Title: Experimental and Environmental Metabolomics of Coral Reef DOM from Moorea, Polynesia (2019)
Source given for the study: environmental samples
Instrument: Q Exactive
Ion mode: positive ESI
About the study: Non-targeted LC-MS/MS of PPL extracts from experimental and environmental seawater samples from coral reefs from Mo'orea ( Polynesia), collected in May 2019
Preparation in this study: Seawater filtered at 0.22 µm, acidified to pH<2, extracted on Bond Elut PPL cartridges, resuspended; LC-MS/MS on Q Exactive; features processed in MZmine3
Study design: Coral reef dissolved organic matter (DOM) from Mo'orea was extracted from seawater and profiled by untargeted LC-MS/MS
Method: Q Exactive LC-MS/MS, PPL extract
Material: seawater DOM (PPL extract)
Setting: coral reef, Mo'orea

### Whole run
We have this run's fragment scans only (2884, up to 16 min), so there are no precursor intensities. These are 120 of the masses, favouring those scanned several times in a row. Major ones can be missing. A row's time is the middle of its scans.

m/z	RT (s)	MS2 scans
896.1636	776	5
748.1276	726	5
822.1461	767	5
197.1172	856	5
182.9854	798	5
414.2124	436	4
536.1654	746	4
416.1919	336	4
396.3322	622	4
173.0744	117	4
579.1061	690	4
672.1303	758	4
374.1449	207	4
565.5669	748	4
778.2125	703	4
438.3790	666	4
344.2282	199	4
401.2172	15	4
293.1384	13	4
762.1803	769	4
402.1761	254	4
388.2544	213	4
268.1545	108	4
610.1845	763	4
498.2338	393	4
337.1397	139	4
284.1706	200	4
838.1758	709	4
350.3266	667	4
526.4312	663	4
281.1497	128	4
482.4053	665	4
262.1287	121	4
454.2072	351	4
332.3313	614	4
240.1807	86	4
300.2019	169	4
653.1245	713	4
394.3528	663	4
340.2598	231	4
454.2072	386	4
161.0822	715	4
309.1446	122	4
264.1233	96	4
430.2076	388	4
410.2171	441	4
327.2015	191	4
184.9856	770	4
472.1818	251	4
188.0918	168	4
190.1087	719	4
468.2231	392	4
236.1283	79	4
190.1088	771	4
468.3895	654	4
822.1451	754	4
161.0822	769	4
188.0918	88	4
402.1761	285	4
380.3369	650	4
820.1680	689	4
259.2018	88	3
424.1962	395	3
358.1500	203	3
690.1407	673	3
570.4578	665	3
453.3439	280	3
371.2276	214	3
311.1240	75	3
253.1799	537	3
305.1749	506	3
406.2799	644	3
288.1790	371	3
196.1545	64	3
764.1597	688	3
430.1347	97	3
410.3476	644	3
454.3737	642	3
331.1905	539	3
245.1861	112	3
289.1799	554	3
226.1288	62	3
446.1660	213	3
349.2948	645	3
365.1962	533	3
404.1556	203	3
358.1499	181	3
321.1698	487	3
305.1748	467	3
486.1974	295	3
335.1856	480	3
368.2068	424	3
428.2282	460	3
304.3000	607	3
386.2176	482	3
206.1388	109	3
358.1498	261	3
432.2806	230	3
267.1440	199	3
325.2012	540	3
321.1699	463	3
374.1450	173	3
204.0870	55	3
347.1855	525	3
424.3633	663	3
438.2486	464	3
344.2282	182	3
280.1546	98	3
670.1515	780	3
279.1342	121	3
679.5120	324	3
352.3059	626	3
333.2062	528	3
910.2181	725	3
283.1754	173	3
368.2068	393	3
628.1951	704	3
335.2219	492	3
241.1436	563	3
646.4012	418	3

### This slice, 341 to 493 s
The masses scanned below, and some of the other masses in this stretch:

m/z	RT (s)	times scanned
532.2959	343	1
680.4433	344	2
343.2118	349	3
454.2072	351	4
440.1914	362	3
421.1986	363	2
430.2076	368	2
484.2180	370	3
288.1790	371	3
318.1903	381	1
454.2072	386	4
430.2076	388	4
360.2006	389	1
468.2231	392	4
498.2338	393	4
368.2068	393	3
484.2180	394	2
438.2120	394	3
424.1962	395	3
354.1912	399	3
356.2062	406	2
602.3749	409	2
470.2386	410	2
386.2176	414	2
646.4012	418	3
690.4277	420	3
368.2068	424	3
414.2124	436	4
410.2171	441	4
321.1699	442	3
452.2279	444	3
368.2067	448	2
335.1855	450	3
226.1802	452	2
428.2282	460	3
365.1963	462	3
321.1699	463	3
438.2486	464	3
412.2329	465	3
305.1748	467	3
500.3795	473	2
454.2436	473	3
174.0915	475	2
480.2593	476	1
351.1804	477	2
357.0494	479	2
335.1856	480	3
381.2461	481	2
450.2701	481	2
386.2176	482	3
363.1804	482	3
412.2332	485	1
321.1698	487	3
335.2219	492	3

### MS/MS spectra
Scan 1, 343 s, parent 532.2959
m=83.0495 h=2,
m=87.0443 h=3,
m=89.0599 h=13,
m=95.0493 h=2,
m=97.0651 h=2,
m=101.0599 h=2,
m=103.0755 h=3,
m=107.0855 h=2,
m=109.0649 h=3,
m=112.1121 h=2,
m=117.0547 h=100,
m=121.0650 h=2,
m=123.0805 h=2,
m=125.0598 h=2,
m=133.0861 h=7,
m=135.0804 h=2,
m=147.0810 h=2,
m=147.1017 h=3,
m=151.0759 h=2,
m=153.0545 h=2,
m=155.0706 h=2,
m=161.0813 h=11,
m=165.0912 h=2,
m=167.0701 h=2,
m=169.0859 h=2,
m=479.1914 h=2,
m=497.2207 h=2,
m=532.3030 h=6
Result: [M+NH4]+ of C22H42O13; a weak lead is COC(=O)COCCOCCOCCOCCOCCOCCOCCOCCOCC(=O)OC or something close to it. Estimated probability 0.52. Class: Carboxylic acids and derivatives.
Peak assignments: 532.3030 = C22H46NO13+ (precursor) | 161.0813 = C7H13O4+ | 133.0861 = C6H13O3+ | 117.0547 = C5H9O3+ | 89.0599 = C4H9O2+
Candidates for C22H42O13 [M+NH4]+, with the chance of each: COC(=O)COCCOCCOCCOCCOCCOCCOCCOCCOCC(=O)OC 42% | O=C(O)CCOCCOCCOCCOCCOCCOCCOCCOCCOCCC(=O)O 26% | none of these 32%

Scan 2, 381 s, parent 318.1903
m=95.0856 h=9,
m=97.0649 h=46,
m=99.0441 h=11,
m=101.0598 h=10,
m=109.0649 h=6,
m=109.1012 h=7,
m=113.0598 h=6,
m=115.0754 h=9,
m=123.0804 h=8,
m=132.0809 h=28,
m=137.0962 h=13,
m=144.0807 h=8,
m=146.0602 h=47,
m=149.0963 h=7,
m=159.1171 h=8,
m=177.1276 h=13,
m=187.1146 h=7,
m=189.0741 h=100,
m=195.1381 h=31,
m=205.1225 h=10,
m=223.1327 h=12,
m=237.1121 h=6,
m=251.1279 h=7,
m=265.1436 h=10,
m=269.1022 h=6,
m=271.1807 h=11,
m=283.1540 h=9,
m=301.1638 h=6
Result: Tentative composition C15H28NO6+. Another ion of the same compound would help confirm this. Estimated probability 0.73.
Peak assignments: 283.1540 = C15H23O5+ loss of H2O + NH3 | 265.1436 = C15H21O4+ loss of 2 H2O + NH3 | 251.1279 = C14H19O4+ | 237.1121 = C13H17O4+ | 223.1327 = C13H19O3+ | 205.1225 = C13H17O2+ | 195.1381 = C12H19O2+ | 177.1276 = C12H17O+ | 159.1171 = C12H15+ | 149.0963 = C10H13O+ | 146.0602 = C9H8NO+ | 144.0807 = C10H10N+ | 137.0962 = C9H13O+ | 132.0809 = C9H10N+ | 123.0804 = C8H11O+ | 115.0754 = C6H11O2+ | 113.0598 = C6H9O2+ | 109.1012 = C8H13+ | 109.0649 = C7H9O+ | 101.0598 = C5H9O2+ | 99.0441 = C5H7O2+ | 97.0649 = C6H9O+ | 95.0856 = C7H11+

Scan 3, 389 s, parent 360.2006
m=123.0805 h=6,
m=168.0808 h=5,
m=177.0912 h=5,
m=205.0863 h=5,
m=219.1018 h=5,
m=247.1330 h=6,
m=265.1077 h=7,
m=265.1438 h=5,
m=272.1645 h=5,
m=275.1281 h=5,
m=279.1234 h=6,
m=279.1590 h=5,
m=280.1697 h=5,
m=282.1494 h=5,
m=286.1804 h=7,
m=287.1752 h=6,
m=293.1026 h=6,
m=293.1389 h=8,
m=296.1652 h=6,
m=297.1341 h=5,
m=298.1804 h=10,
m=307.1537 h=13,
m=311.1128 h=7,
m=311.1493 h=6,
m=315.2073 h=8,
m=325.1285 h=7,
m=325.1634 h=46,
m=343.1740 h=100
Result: Mass differences fit NH3 to 343.1740, H2O + NH3 to 325.1634. Low-mass fragments fit 123.0805 C8H11O+. Formula candidates: C21H30NO2S+ 0.12. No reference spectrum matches.

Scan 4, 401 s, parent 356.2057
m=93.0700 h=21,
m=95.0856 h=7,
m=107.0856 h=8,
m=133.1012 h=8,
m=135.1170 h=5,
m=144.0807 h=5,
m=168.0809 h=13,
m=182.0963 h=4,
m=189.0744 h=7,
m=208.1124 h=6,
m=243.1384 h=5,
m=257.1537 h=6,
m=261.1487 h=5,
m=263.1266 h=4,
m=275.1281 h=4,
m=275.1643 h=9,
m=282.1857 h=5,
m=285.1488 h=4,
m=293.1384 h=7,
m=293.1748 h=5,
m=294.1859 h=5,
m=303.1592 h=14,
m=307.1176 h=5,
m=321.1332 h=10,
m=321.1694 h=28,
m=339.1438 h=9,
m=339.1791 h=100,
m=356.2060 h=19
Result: C18H30NO6+; most likely C18H26O6 as [M+NH4]+. No structure assigned.

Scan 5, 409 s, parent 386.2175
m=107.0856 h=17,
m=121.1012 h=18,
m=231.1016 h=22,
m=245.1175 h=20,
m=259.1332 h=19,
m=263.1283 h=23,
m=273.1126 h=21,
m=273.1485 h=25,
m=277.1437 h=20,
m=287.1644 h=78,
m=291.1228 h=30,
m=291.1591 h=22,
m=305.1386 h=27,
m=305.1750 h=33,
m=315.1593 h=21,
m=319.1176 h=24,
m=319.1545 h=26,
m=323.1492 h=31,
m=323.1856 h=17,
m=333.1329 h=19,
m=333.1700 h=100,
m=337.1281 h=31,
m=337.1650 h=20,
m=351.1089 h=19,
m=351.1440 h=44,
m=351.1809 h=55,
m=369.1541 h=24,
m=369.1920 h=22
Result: C19H32NO7+; most likely C19H28O7 as [M+NH4]+. No structure assigned. Estimated probability 0.89.
Peak assignments: 369.1920 = C19H29O7+ loss of NH3 | 351.1809 = C19H27O6+ loss of H2O + NH3 | 337.1650 = C18H25O6+ | 333.1700 = C19H25O5+ loss of 2 H2O + NH3 | 323.1856 = C18H27O5+ loss of CH5NO2 | 323.1492 = C17H23O6+ | 319.1545 = C18H23O5+ | 315.1593 = C19H23O4+ | 305.1750 = C18H25O4+ | 305.1386 = C17H21O5+ | 291.1591 = C17H23O4+ | 291.1228 = C16H19O5+ | 287.1644 = C18H23O3+ | 277.1437 = C16H21O4+ | 273.1485 = C17H21O3+ | 273.1126 = C16H17O4+ | 259.1332 = C16H19O3+ | 121.1012 = C9H13+ | 107.0856 = C8H11+

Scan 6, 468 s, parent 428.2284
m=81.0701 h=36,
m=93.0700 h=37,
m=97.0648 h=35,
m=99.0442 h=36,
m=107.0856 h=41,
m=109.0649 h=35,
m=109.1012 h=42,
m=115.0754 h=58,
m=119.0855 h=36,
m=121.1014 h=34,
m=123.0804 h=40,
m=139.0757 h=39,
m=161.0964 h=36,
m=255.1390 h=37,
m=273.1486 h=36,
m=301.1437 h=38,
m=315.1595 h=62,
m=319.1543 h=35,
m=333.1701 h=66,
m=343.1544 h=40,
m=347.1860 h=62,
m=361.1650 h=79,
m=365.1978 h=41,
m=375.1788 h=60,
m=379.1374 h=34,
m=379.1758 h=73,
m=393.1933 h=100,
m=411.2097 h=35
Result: C21H34NO8+; most likely C21H30O8 as [M+NH4]+. No structure assigned. Estimated probability 0.95.
Peak assignments: 379.1758 = C20H27O7+ | 361.1650 = C20H25O6+ | 347.1860 = C20H27O5+ | 343.1544 = C20H23O5+ | 333.1701 = C19H25O5+ | 319.1543 = C18H23O5+ | 315.1595 = C19H23O4+ | 301.1437 = C18H21O4+ | 161.0964 = C11H13O+ | 139.0757 = C8H11O2+ | 123.0804 = C8H11O+ | 121.1014 = C9H13+ | 119.0855 = C9H11+ | 115.0754 = C6H11O2+ | 109.1012 = C8H13+ | 109.0649 = C7H9O+ | 107.0856 = C8H11+ | 99.0442 = C5H7O2+ | 97.0648 = C6H9O+ | 93.0700 = C7H9+ | 81.0701 = C6H9+

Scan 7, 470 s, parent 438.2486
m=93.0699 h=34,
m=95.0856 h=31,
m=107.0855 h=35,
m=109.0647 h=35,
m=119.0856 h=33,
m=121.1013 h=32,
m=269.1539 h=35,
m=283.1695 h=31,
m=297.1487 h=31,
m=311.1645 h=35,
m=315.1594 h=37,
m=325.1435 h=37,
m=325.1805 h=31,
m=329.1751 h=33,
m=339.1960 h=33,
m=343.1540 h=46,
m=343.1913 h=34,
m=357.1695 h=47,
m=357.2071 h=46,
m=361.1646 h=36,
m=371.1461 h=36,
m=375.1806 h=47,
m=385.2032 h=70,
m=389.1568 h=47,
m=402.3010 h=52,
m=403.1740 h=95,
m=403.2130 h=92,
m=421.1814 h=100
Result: C23H36NO7+; most likely C23H32O7 as [M+NH4]+. No structure assigned. Estimated probability 0.96.
Peak assignments: 403.2130 = C23H31O6+ loss of H2O + NH3 | 375.1806 = C21H27O6+ | 361.1646 = C20H25O6+ | 357.2071 = C22H29O4+ | 357.1695 = C21H25O5+ | 343.1913 = C21H27O4+ | 343.1540 = C20H23O5+ | 339.1960 = C22H27O3+ | 329.1751 = C20H25O4+ | 325.1805 = C21H25O3+ | 325.1435 = C20H21O4+ | 311.1645 = C20H23O3+ | 121.1013 = C9H13+ | 119.0856 = C9H11+ | 109.0647 = C7H9O+ | 107.0855 = C8H11+ | 95.0856 = C7H11+ | 93.0699 = C7H9+

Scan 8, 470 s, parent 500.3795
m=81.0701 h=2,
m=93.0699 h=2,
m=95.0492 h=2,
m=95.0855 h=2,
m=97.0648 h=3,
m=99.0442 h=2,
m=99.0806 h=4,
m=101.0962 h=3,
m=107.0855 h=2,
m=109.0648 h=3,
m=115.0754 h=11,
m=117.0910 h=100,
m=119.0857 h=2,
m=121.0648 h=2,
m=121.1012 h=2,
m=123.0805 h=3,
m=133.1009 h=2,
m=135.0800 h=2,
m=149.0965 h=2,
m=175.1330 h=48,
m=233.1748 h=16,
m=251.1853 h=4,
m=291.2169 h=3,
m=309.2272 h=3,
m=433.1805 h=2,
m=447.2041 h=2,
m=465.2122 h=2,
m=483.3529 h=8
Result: [M+NH4]+ of C24H50O9, probably PPG (8), CC(O)COC(C)COC(C)COC(C)COC(C)COC(C)COC(C)COC(C)CO. Estimated probability 0.75. Class: Organooxygen compounds.
Peak assignments: 483.3529 = C24H51O9+ loss of NH3 | 251.1853 = C12H27O5+ | 233.1748 = C12H25O4+ | 175.1330 = C9H19O3+ | 117.0910 = C6H13O2+ | 115.0754 = C6H11O2+ | 99.0806 = C6H11O+
Candidates for C24H50O9 [M+NH4]+, with the chance of each: PPG (8), CC(O)COC(C)COC(C)COC(C)COC(C)COC(C)COC(C)COC(C)CO 75% | OCCCOCCCOCCCOCCCOCCCOCCCOCCCOCCCO 5% | CC(O)COC(C)COC(C)COC(C)COCC(C)OCC(C)OCC(C)OCC(C)O 4% | none of these 16%

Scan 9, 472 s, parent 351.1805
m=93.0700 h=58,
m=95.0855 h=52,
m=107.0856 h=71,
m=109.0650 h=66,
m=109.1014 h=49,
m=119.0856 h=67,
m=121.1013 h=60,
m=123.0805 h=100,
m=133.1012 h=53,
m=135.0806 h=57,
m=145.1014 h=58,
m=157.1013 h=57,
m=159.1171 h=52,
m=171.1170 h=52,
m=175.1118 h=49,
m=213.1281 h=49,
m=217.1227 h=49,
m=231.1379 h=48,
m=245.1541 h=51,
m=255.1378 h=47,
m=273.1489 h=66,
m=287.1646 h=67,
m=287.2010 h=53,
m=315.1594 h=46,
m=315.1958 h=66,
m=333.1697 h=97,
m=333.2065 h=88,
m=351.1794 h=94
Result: C19H27O6+; most likely C19H26O6 as [M+H]+. No structure assigned. Estimated probability 0.73.
Peak assignments: 351.1794 = C19H27O6+ (precursor) | 333.1697 = C19H25O5+ loss of H2O | 315.1594 = C19H23O4+ loss of 2 H2O | 287.1646 = C18H23O3+ loss of CH2O2 + H2O | 273.1489 = C17H21O3+ loss of C2H6O3 | 255.1378 = C17H19O2+ | 245.1541 = C16H21O2+ | 231.1379 = C15H19O2+ | 217.1227 = C14H17O2+ | 213.1281 = C15H17O+ | 175.1118 = C12H15O+ | 171.1170 = C13H15+ | 159.1171 = C12H15+ | 157.1013 = C12H13+ | 145.1014 = C11H13+ | 135.0806 = C9H11O+ | 133.1012 = C10H13+ | 123.0805 = C8H11O+ | 121.1013 = C9H13+ | 119.0856 = C9H11+ | 109.1014 = C8H13+ | 109.0650 = C7H9O+ | 107.0856 = C8H11+ | 95.0855 = C7H11+ | 93.0700 = C7H9+

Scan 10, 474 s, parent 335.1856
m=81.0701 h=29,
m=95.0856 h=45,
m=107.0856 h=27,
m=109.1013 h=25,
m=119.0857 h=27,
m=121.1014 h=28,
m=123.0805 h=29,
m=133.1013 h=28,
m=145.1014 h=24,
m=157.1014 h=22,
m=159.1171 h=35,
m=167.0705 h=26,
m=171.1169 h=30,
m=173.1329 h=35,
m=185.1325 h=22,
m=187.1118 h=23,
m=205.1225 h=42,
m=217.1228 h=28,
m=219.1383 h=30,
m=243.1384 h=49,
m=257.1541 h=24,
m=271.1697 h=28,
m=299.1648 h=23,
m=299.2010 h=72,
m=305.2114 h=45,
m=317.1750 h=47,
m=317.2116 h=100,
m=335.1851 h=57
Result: Ion formula C19H27O5+; adduct and structure open. Estimated probability 1.00.
Peak assignments: 335.1851 = C19H27O5+ (precursor) | 317.1750 = C19H25O4+ loss of H2O | 299.1648 = C19H23O3+ loss of 2 H2O | 271.1697 = C18H23O2+ loss of CH2O2 + H2O | 257.1541 = C17H21O2+ loss of C2H6O3 | 243.1384 = C16H19O2+ loss of C3H8O3 | 219.1383 = C14H19O2+ | 217.1228 = C14H17O2+ | 205.1225 = C13H17O2+ | 187.1118 = C13H15O+ | 185.1325 = C14H17+ | 173.1329 = C13H17+ | 171.1169 = C13H15+ | 167.0705 = C9H11O3+ | 159.1171 = C12H15+ | 157.1014 = C12H13+ | 145.1014 = C11H13+ | 133.1013 = C10H13+ | 123.0805 = C8H11O+ | 121.1014 = C9H13+ | 119.0857 = C9H11+ | 109.1013 = C8H13+ | 107.0856 = C8H11+ | 95.0856 = C7H11+ | 81.0701 = C6H9+

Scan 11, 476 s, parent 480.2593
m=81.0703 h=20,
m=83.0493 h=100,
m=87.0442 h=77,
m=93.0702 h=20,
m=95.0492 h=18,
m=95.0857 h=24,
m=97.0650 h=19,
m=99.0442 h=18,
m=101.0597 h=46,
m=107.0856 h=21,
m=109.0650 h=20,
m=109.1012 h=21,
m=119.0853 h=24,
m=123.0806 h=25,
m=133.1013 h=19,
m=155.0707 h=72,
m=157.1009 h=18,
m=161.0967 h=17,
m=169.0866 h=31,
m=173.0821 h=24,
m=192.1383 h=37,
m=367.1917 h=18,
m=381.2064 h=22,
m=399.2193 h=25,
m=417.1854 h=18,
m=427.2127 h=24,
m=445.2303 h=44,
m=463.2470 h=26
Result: Ion formula C25H38NO8+; adduct and structure open. Estimated probability 0.99.
Peak assignments: 427.2127 = C25H31O6+ loss of 2 H2O + NH3 | 381.2064 = C24H29O4+ | 367.1917 = C23H27O4+ | 192.1383 = C12H18NO+ | 169.0866 = C9H13O3+ | 161.0967 = C11H13O+ | 157.1009 = C12H13+ | 155.0707 = C8H11O3+ | 133.1013 = C10H13+ | 123.0806 = C8H11O+ | 119.0853 = C9H11+ | 109.1012 = C8H13+ | 109.0650 = C7H9O+ | 107.0856 = C8H11+ | 101.0597 = C5H9O2+ | 99.0442 = C5H7O2+ | 97.0650 = C6H9O+ | 95.0857 = C7H11+ | 95.0492 = C6H7O+ | 93.0702 = C7H9+ | 87.0442 = C4H7O2+ | 83.0493 = C5H7O+ | 81.0703 = C6H9+

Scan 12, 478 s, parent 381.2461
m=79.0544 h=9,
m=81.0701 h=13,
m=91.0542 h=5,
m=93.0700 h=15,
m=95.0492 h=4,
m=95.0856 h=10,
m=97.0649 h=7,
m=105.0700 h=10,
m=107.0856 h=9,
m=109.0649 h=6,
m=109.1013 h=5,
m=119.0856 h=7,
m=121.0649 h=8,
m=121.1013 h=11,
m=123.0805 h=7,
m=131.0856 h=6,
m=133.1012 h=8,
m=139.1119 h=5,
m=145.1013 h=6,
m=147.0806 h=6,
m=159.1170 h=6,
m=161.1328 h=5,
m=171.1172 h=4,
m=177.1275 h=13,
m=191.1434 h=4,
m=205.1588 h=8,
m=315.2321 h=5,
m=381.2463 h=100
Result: Formula candidates: C22H37O3S+ 0.56. Assuming C22H37O3S+: fragment formulas: 315.2321 C21H31O2+, 205.1588 C14H21O+, 191.1434 C13H19O+, 177.1275 C12H17O+, 171.1172 C13H15+, 161.1328 C12H17+, 159.1170 C12H15+, 147.0806 C10H11O+, 145.1013 C11H13+, 139.1119 C9H15O+, 133.1012 C10H13+, 131.0856 C10H11+, 123.0805 C8H11O+, 121.1013 C9H13+, 121.0649 C8H9O+, 119.0856 C9H11+, 109.1013 C8H13+, 109.0649 C7H9O+, 107.0856 C8H11+, 105.0700 C8H9+, 97.0649 C6H9O+, 95.0856 C7H11+, 95.0492 C6H7O+, 93.0700 C7H9+, 91.0542 C7H7+, 81.0701 C6H9+, 79.0544 C6H7+. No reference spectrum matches.

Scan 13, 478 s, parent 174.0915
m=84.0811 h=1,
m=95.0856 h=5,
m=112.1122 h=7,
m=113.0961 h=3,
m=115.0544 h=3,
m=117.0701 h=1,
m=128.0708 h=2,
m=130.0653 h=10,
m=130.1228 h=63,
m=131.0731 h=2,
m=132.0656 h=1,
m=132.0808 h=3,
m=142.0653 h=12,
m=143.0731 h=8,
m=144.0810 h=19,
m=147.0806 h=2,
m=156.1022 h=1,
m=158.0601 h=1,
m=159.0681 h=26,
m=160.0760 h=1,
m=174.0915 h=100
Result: C11H12NO+; most likely C11H11NO as [M+H]+. No structure assigned. Estimated probability 0.78.
Peak assignments: 174.0915 = C11H12NO+ (precursor) | 159.0681 = C10H9NO+• | 144.0810 = C10H10N+ loss of CH2O | 143.0731 = C10H9N+• | 142.0653 = C10H8N+ loss of CH4O | 132.0808 = C9H10N+ loss of C2H2O | 130.0653 = C9H8N+ loss of C2H4O | 115.0544 = C9H7+ loss of C2H5NO
Candidates for C11H11NO [M+H]+, with the chance of each: 3-methoxy-2H-naphthalen-1-imine, COC1=Cc2ccccc2C(=N)C1 4% | 6-methoxy-1H-1-benzazepine, COc1cccc2c1C=CC=CN2 4% | 4-methoxynaphthalen-2-amine, COc1cc(N)cc2ccccc12 3% | none of these 89%

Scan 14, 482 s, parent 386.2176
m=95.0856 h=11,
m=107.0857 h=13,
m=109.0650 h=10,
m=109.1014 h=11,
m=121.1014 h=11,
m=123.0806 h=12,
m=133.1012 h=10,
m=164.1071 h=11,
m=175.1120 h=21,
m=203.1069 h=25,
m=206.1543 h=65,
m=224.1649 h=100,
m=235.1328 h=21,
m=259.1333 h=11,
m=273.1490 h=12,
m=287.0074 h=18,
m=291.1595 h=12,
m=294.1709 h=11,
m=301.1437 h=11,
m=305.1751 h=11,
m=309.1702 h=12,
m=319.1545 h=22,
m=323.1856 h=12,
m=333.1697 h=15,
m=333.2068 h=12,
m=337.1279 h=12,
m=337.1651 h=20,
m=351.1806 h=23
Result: C19H32NO7+; most likely C19H31NO7 as [M+H]+. No structure assigned. Estimated probability 0.90.
Peak assignments: 351.1806 = C19H27O6+ loss of H2O + NH3 | 337.1651 = C18H25O6+ | 333.1697 = C19H25O5+ loss of 2 H2O + NH3 | 323.1856 = C18H27O5+ loss of CH5NO2 | 319.1545 = C18H23O5+ | 309.1702 = C17H25O5+ loss of C2H7NO2 | 305.1751 = C18H25O4+ | 301.1437 = C18H21O4+ | 294.1709 = C16H24NO4+ loss of C3H8O3 | 291.1595 = C17H23O4+ | 273.1490 = C17H21O3+ | 259.1333 = C16H19O3+ | 235.1328 = C14H19O3+ | 224.1649 = C13H22NO2+ | 206.1543 = C13H20NO+ | 203.1069 = C13H15O2+ | 175.1120 = C12H15O+ | 164.1071 = C10H14NO+ | 133.1012 = C10H13+ | 123.0806 = C8H11O+ | 121.1014 = C9H13+ | 109.1014 = C8H13+ | 109.0650 = C7H9O+ | 107.0857 = C8H11+ | 95.0856 = C7H11+

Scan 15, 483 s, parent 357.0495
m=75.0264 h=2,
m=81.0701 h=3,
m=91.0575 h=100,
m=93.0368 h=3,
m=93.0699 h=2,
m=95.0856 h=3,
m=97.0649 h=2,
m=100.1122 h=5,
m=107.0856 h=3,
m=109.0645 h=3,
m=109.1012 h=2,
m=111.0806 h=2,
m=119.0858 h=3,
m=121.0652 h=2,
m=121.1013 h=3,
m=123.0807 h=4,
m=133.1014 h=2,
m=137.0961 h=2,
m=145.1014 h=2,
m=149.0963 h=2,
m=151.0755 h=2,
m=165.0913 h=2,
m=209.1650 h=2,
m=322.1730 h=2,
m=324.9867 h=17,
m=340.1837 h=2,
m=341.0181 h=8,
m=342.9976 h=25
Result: Formula candidates: C15H18ClN2O2S2+ 0.80. If right, neutral C15H17ClN2O2S2, [M+H]+. Assuming C15H18ClN2O2S2+: fragments: 341.0181 C14H14ClN2O2S2+, 100.1122 C6H14N+, 91.0575 C4H11S+. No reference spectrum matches.

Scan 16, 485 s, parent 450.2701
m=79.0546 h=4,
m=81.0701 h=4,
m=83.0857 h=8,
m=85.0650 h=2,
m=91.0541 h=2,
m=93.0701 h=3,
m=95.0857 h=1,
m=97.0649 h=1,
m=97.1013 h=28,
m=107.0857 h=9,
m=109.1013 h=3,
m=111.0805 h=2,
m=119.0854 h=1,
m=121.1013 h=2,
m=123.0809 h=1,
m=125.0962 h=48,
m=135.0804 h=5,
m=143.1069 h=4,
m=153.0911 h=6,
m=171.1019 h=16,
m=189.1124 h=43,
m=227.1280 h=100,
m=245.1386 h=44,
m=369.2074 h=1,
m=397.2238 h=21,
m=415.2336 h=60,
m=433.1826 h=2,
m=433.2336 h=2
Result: Tentative composition C21H40NO9+.
Peak assignments: 415.2336 = C21H35O8+ loss of H2O + NH3 | 397.2238 = C21H33O7+ loss of 2 H2O + NH3 | 245.1386 = C12H21O5+ | 227.1280 = C12H19O4+ | 189.1124 = C9H17O4+ | 171.1019 = C9H15O3+ | 153.0911 = C9H13O2+ | 135.0804 = C9H11O+ | 125.0962 = C8H13O+ | 107.0857 = C8H11+ | 97.1013 = C7H13+ | 83.0857 = C6H11+

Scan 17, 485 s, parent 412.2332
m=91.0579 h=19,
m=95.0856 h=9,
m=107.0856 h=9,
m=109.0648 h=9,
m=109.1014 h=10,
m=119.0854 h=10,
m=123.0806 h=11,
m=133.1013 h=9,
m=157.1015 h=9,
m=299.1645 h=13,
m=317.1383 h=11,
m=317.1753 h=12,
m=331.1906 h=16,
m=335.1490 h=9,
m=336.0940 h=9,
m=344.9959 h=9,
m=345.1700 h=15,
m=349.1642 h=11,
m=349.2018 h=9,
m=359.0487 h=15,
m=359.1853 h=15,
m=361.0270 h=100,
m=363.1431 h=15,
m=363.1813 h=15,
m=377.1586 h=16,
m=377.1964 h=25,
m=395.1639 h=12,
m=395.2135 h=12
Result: C21H34NO7+; most likely C21H30O7 as [M+NH4]+. No structure assigned. Some main peaks are unassigned, so the spectrum may be mixed.

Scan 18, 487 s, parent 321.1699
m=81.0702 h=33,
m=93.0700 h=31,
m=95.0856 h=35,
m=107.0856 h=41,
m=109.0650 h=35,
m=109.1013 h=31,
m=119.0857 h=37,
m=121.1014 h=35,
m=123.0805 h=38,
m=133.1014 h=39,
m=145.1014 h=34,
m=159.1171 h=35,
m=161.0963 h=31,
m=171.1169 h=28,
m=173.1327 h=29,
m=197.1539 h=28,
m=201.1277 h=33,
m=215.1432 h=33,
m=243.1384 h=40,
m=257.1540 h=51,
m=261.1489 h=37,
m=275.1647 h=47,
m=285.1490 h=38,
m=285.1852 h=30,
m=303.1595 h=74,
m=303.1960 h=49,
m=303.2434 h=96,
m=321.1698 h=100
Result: C18H25O5+; most likely C18H24O5 as [M+H]+. No structure assigned. Estimated probability 0.89.
Peak assignments: 321.1698 = C18H25O5+ (precursor) | 303.1595 = C18H23O4+ loss of H2O | 285.1490 = C18H21O3+ loss of 2 H2O | 275.1647 = C17H23O3+ loss of CH2O2 | 261.1489 = C16H21O3+ loss of C2H4O2 | 257.1540 = C17H21O2+ loss of CH2O2 + H2O | 243.1384 = C16H19O2+ loss of C2H6O3 | 215.1432 = C15H19O+ | 201.1277 = C14H17O+ | 197.1539 = C12H21O2+ | 173.1327 = C13H17+ | 171.1169 = C13H15+ | 161.0963 = C11H13O+ | 159.1171 = C12H15+ | 145.1014 = C11H13+ | 133.1014 = C10H13+ | 123.0805 = C8H11O+ | 121.1014 = C9H13+ | 119.0857 = C9H11+ | 109.1013 = C8H13+ | 109.0650 = C7H9O+ | 107.0856 = C8H11+ | 95.0856 = C7H11+ | 93.0700 = C7H9+ | 81.0702 = C6H9+

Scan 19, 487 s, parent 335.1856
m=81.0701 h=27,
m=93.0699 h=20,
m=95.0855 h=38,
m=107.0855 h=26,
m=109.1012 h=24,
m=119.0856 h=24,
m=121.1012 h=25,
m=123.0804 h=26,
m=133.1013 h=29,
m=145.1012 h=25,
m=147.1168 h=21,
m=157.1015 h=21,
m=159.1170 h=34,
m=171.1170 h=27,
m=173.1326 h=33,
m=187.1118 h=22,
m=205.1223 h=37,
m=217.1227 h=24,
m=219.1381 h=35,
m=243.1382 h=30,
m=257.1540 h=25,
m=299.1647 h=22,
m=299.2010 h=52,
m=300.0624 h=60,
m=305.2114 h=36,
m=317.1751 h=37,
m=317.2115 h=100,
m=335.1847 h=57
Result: Ion formula C19H27O5+; adduct and structure open. Estimated probability 1.00.
Peak assignments: 335.1847 = C19H27O5+ (precursor) | 317.1751 = C19H25O4+ loss of H2O | 299.1647 = C19H23O3+ loss of 2 H2O | 257.1540 = C17H21O2+ loss of C2H6O3 | 243.1382 = C16H19O2+ loss of C3H8O3 | 219.1381 = C14H19O2+ | 217.1227 = C14H17O2+ | 205.1223 = C13H17O2+ | 187.1118 = C13H15O+ | 173.1326 = C13H17+ | 171.1170 = C13H15+ | 159.1170 = C12H15+ | 157.1015 = C12H13+ | 147.1168 = C11H15+ | 145.1012 = C11H13+ | 133.1013 = C10H13+ | 123.0804 = C8H11O+ | 121.1012 = C9H13+ | 119.0856 = C9H11+ | 109.1012 = C8H13+ | 107.0855 = C8H11+ | 95.0855 = C7H11+ | 93.0699 = C7H9+ | 81.0701 = C6H9+

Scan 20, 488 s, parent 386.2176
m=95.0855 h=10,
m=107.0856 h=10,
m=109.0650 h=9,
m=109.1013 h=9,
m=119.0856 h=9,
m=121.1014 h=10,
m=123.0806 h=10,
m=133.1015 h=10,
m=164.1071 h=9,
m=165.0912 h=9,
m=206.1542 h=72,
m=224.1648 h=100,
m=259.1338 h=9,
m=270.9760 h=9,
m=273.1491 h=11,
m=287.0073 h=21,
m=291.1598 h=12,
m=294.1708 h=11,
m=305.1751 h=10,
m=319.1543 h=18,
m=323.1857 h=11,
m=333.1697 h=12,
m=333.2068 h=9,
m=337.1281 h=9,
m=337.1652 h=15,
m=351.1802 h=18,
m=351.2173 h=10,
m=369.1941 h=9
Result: C19H32NO7+; most likely C19H31NO7 as [M+H]+. No structure assigned. Estimated probability 0.89.
Peak assignments: 351.1802 = C19H27O6+ loss of H2O + NH3 | 337.1652 = C18H25O6+ | 333.1697 = C19H25O5+ loss of 2 H2O + NH3 | 323.1857 = C18H27O5+ loss of CH5NO2 | 319.1543 = C18H23O5+ | 305.1751 = C18H25O4+ | 294.1708 = C16H24NO4+ loss of C3H8O3 | 291.1598 = C17H23O4+ | 273.1491 = C17H21O3+ | 259.1338 = C16H19O3+ | 224.1648 = C13H22NO2+ | 206.1542 = C13H20NO+ | 165.0912 = C10H13O2+ | 164.1071 = C10H14NO+ | 133.1015 = C10H13+ | 123.0806 = C8H11O+ | 121.1014 = C9H13+ | 119.0856 = C9H11+ | 109.1013 = C8H13+ | 109.0650 = C7H9O+ | 107.0856 = C8H11+ | 95.0855 = C7H11+

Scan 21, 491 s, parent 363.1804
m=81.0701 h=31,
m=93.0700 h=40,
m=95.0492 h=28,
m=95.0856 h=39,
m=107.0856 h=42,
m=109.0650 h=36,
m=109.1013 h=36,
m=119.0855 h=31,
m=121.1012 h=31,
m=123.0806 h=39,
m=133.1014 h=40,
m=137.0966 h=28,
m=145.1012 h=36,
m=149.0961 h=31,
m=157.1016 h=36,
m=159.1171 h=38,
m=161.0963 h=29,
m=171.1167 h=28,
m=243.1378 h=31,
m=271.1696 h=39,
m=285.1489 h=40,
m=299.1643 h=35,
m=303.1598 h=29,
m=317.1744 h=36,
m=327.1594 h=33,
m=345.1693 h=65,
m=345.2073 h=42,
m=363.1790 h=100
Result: C20H27O6+; most likely C20H26O6 as [M+H]+. No structure assigned. Estimated probability 0.83.
Peak assignments: 363.1790 = C20H27O6+ (precursor) | 345.1693 = C20H25O5+ loss of H2O | 327.1594 = C20H23O4+ loss of 2 H2O | 317.1744 = C19H25O4+ loss of CH2O2 | 303.1598 = C18H23O4+ loss of C2H4O2 | 299.1643 = C19H23O3+ loss of CH2O2 + H2O | 285.1489 = C18H21O3+ loss of C2H6O3 | 271.1696 = C18H23O2+ loss of C2H4O4 | 243.1378 = C16H19O2+ | 171.1167 = C13H15+ | 161.0963 = C11H13O+ | 159.1171 = C12H15+ | 157.1016 = C12H13+ | 149.0961 = C10H13O+ | 145.1012 = C11H13+ | 137.0966 = C9H13O+ | 133.1014 = C10H13+ | 123.0806 = C8H11O+ | 121.1012 = C9H13+ | 119.0855 = C9H11+ | 109.1013 = C8H13+ | 109.0650 = C7H9O+ | 107.0856 = C8H11+ | 95.0856 = C7H11+ | 95.0492 = C6H7O+ | 93.0700 = C7H9+ | 81.0701 = C6H9+

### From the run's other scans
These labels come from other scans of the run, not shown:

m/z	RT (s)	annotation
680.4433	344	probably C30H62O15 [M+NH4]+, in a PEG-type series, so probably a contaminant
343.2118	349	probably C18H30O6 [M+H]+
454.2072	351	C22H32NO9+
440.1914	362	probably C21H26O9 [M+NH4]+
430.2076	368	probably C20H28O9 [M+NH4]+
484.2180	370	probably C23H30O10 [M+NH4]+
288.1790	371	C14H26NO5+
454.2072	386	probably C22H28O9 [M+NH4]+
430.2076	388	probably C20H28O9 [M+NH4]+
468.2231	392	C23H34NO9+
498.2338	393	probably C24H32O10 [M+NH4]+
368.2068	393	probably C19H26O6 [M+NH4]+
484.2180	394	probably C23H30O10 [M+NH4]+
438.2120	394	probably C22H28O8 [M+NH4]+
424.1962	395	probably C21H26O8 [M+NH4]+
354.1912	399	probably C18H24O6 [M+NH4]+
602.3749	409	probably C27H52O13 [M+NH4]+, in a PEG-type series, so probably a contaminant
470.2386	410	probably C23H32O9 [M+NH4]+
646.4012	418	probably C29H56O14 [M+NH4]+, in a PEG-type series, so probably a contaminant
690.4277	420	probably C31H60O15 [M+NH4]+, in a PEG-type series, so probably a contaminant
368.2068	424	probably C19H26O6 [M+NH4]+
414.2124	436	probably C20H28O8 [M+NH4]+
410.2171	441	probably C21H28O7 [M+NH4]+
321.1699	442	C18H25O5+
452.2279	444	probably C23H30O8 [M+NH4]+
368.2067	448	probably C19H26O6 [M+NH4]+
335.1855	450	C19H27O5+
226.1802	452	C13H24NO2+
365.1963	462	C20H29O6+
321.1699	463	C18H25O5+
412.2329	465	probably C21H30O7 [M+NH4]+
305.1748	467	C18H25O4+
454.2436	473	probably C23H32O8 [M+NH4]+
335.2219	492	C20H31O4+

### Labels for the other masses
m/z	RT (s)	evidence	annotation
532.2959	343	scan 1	tentatively COC(=O)COCCOCCOCCOCCOCCOCCOCCOCCOCC(=O)OC or an isomer, C22H42O13 [M+NH4]+, usually a lab contaminant
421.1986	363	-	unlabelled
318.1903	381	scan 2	tentatively C15H28NO6+
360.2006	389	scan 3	unlabelled
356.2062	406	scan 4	probably C18H26O6 [M+NH4]+
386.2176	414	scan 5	probably C19H28O7 [M+NH4]+
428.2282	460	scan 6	probably C21H30O8 [M+NH4]+
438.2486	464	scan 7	probably C23H32O7 [M+NH4]+
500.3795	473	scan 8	likely PPG (8), C24H50O9 [M+NH4]+, usually a lab contaminant
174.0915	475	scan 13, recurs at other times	probably C11H11NO [M+H]+ (perhaps background, or a peak's tail)
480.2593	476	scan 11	C25H38NO8+
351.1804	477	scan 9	probably C19H26O6 [M+H]+
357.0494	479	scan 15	unlabelled
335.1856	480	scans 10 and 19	C19H27O5+
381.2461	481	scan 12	unlabelled
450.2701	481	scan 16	tentatively C21H40NO9+
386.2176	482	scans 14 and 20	probably C19H31NO7 [M+H]+
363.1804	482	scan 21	probably C20H26O6 [M+H]+
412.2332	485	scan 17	probably C21H30O7 [M+NH4]+ (the spectrum may be mixed)
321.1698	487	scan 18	probably C18H24O5 [M+H]+